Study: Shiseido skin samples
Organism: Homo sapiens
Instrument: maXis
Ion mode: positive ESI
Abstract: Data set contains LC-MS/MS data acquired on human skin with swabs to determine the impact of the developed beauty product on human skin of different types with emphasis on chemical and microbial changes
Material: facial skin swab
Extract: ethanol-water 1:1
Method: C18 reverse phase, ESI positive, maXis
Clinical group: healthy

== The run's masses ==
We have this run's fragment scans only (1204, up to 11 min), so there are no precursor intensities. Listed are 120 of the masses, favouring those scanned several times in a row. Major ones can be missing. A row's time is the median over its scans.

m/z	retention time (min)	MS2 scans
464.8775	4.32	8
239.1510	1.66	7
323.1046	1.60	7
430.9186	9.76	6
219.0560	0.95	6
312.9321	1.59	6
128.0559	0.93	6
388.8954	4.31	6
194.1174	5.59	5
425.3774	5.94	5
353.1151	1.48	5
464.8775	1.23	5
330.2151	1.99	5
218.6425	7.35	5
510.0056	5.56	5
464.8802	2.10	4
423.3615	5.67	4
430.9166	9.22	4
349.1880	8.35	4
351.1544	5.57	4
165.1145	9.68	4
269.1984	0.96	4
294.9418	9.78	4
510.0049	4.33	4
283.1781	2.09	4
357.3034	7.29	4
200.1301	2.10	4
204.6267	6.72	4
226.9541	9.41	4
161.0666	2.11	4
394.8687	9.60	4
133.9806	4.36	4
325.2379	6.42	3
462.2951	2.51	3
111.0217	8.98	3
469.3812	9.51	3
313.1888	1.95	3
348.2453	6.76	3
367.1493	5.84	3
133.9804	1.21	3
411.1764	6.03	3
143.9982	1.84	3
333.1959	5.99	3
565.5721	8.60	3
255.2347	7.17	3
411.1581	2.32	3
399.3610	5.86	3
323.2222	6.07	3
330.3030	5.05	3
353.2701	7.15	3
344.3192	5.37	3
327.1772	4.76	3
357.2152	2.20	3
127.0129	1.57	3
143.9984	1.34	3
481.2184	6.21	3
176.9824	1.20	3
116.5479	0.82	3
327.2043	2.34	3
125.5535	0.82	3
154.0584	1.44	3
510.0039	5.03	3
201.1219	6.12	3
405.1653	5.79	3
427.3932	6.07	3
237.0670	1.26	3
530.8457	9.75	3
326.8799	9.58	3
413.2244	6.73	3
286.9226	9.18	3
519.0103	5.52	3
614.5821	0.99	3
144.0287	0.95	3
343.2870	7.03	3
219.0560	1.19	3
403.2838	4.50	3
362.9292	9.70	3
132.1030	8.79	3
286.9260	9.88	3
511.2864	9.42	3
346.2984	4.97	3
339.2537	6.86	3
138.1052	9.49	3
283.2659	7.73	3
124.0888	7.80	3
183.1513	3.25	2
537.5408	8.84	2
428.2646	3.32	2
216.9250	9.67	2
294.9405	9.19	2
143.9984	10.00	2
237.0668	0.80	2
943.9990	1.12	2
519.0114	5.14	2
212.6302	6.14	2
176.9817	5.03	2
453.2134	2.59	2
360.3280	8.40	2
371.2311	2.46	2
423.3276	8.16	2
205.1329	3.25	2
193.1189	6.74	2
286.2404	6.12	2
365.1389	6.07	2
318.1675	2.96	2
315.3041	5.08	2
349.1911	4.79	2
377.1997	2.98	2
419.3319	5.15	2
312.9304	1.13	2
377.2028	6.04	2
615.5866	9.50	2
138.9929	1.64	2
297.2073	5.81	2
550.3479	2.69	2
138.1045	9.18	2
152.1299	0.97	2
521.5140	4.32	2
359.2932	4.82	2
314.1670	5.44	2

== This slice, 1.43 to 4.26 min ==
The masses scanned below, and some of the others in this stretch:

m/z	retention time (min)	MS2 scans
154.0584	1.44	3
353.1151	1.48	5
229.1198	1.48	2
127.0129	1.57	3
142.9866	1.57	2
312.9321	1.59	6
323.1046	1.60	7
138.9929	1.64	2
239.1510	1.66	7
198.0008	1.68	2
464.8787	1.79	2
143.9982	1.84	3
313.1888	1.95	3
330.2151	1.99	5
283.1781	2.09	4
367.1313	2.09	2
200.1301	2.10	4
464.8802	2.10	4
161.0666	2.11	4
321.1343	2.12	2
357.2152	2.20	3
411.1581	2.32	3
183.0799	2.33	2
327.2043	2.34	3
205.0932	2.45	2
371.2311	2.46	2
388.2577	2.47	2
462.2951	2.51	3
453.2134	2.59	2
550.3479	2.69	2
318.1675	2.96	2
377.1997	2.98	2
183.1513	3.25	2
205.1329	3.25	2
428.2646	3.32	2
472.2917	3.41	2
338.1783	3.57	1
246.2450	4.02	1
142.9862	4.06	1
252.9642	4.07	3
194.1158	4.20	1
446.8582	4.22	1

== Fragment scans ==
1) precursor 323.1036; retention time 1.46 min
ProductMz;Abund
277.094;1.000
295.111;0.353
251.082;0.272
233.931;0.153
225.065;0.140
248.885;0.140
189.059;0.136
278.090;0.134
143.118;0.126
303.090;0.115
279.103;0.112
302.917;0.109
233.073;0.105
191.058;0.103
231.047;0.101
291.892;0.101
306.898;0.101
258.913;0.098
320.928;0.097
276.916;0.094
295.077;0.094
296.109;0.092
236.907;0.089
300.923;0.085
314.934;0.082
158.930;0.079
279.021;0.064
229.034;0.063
Tentative composition C18H15N2O4+. This scan alone may not settle the call.

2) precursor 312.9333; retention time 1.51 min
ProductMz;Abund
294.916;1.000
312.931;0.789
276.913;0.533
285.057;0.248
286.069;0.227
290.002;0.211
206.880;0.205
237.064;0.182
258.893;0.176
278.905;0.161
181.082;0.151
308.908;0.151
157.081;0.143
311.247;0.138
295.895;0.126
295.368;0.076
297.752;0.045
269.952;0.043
Likely inorganic or metal-containing ion. This scan alone may not settle the call.

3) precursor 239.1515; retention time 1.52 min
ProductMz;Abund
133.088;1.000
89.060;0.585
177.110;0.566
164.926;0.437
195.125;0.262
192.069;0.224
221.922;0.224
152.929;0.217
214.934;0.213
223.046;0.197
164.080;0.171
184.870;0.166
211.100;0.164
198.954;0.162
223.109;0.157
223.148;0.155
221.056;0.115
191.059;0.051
Tentative composition C10H23O6+. This scan alone may not settle the call. Some main peaks are unassigned, so the spectrum may be mixed.

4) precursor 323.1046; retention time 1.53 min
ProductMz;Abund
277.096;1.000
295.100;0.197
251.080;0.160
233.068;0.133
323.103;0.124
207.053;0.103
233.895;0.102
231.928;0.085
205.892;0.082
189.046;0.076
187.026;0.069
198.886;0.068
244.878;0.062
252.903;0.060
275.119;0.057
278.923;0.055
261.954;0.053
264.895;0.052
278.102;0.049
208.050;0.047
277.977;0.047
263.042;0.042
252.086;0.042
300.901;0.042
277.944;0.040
Tentative composition C18H15N2O4+. This scan alone may not settle the call.
Fragment ions: 323.103 C18H15N2O4+ (precursor); 277.096 C17H13N2O2+ (loss of CH2O2); 251.080 C15H11N2O2+ (loss of C3H4O2)

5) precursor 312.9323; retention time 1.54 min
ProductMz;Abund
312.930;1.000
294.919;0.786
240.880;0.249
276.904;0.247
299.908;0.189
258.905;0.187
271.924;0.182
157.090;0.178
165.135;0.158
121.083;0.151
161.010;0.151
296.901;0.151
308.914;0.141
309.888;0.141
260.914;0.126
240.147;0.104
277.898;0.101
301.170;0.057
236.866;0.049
Likely inorganic or metal-containing ion. This scan alone may not settle the call.

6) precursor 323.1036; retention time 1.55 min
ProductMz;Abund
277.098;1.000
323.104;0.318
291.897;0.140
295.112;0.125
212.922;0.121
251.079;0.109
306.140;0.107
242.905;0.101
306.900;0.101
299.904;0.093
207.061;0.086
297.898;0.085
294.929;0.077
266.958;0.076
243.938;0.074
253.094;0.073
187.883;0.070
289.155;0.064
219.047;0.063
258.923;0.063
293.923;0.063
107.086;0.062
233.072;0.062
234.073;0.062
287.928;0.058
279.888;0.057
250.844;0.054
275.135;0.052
Tentative composition C18H15N2O4+. This scan alone may not settle the call.
Fragment ions: 323.104 C18H15N2O4+ (precursor); 277.098 C17H13N2O2+ (loss of CH2O2); 251.079 C15H11N2O2+ (loss of C3H4O2); 233.072 C15H9N2O+ (loss of C3H6O3)
Candidates for C18H14N2O4 [M+H]+, with the chance of each: 12% CC(C(=O)O)N1C(=O)c2ccccc2N2C(=O)c3ccccc3C21 (in silico); 88% not listed

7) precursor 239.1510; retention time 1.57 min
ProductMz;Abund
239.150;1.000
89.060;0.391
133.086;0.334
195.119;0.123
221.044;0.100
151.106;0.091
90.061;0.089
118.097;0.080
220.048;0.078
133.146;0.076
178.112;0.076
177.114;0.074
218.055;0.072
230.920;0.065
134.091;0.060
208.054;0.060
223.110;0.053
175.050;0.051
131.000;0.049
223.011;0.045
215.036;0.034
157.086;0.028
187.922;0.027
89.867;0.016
Composition C10H23O6+; not identified further. This scan alone may not settle the call.

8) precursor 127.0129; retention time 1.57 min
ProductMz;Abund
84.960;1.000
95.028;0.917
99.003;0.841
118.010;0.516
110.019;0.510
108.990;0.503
Likely inorganic or metal-containing ion. This scan alone may not settle the call.

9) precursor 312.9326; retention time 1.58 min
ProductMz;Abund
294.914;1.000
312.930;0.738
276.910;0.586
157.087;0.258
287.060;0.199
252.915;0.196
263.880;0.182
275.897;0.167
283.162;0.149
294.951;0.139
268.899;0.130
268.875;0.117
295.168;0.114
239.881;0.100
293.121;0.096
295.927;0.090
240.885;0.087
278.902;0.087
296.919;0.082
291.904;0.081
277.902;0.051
Likely inorganic or metal-containing ion. This scan alone may not settle the call.

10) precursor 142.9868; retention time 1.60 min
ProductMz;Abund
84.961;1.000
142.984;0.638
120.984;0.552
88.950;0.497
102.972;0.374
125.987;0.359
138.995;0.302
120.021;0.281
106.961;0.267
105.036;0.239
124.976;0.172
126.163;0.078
Likely inorganic or metal-containing ion.

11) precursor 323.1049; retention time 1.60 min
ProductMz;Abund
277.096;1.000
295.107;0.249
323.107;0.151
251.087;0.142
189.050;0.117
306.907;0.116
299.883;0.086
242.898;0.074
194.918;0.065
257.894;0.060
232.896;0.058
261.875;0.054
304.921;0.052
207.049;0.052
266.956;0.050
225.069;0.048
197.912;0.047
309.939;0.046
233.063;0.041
Tentative composition C18H15N2O4+. This scan alone may not settle the call.
Fragment ions: 323.107 C18H15N2O4+ (precursor); 295.107 C17H15N2O3+ (loss of CO); 277.096 C17H13N2O2+ (loss of CH2O2)
Candidates for C18H14N2O4 [M+H]+, with the chance of each: 12% CC(C(=O)O)N1C(=O)c2ccccc2N2C(=O)c3ccccc3C21 (in silico); 88% not listed

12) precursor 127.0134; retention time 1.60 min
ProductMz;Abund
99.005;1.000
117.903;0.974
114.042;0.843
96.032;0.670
Likely inorganic or metal-containing ion. This scan alone may not settle the call.

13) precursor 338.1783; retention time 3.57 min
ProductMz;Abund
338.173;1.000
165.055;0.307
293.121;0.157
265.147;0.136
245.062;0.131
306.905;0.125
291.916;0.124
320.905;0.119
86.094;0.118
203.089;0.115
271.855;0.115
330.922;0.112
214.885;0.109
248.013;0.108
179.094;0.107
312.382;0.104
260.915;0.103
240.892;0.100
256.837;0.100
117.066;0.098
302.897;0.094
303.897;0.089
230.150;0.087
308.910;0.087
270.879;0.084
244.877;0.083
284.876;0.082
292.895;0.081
Tentative composition C21H24NO3+. This scan alone may not settle the call.

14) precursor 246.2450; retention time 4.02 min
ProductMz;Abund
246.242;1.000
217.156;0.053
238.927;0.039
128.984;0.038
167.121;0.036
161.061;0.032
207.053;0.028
Tentative composition C14H32NO2+. This scan alone may not settle the call.

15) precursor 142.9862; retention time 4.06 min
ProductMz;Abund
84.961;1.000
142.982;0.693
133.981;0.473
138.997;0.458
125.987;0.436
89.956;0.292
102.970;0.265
Likely inorganic or metal-containing ion.

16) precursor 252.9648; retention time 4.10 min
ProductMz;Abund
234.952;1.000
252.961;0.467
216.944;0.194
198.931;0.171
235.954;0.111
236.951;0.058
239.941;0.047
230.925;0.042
Likely inorganic or metal-containing ion.

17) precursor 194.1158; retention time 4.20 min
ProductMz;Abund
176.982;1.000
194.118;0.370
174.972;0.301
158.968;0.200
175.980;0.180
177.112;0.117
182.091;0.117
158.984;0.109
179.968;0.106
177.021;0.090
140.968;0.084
Tentative composition C11H16NO2+. This scan alone may not settle the call. Some main peaks are unassigned, so the spectrum may be mixed.

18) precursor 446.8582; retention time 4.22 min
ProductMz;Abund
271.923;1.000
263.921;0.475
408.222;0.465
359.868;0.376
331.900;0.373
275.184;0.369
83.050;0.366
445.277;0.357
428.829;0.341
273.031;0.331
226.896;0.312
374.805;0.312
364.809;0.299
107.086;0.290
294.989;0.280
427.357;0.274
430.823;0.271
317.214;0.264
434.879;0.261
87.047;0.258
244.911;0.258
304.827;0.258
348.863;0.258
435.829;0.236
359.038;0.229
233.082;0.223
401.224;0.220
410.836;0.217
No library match. No formula scored well. Losses from the precursor: 2 H2O to 410.836.

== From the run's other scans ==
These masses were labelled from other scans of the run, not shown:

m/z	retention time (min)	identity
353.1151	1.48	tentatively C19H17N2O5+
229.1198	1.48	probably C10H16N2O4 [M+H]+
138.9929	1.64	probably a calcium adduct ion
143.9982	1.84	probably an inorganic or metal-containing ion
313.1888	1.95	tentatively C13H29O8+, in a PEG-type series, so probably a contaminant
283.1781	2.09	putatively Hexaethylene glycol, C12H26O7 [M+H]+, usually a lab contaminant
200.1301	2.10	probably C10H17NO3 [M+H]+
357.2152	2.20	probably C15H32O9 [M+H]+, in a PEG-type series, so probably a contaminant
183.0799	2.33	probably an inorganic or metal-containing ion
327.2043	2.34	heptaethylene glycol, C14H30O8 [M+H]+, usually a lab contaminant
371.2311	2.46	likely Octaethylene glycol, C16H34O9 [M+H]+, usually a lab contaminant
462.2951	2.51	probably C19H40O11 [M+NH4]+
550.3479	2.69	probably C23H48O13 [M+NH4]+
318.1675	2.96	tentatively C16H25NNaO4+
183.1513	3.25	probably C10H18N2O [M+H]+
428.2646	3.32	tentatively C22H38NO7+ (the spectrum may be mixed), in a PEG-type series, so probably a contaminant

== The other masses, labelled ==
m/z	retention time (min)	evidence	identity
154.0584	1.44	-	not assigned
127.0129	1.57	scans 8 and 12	probably an inorganic or metal-containing ion
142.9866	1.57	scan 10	probably an inorganic or metal-containing ion
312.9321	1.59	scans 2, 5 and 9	probably an inorganic or metal-containing ion
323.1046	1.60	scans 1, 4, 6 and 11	tentatively C18H15N2O4+
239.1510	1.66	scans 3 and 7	tentatively C10H23O6+ (the spectrum may be mixed)
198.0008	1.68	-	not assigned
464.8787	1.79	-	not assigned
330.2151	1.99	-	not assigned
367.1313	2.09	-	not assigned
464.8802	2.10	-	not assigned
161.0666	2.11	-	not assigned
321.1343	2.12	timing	probably [M+K]+ of the molecule that gives 283.1781 (putatively Hexaethylene glycol), usually a lab contaminant
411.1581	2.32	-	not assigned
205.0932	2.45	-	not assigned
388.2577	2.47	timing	probably [M+NH4]+ of the molecule that gives 371.2311 (likely Octaethylene glycol), usually a lab contaminant
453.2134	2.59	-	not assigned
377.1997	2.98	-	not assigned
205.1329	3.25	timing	probably [M+Na]+ of the molecule that gives 183.1513 (C10H18N2O)
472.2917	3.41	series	likely an ethoxylated polymer, in a series with steps of C2H4O
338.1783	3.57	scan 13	tentatively C21H24NO3+
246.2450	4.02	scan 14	tentatively C14H32NO2+
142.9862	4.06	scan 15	probably an inorganic or metal-containing ion
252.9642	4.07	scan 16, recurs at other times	probably an inorganic or metal-containing ion (perhaps background, or a peak's tail)
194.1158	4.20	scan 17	tentatively C11H16NO2+ (the spectrum may be mixed)
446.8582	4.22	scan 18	not assigned

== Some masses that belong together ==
- At 2.09 min, 2 masses probably come from one molecule, putatively Hexaethylene glycol (C12H26O7), usually a lab contaminant: 283.1781 [M+H]+ and 321.1343 [M+K]+.
- At 2.46 min, 2 masses probably come from one molecule, likely Octaethylene glycol (C16H34O9), usually a lab contaminant: 371.2311 [M+H]+ and 388.2577 [M+NH4]+.
- At 3.25 min, 2 masses probably come from one molecule, C10H18N2O: 183.1513 [M+H]+ and 205.1329 [M+Na]+.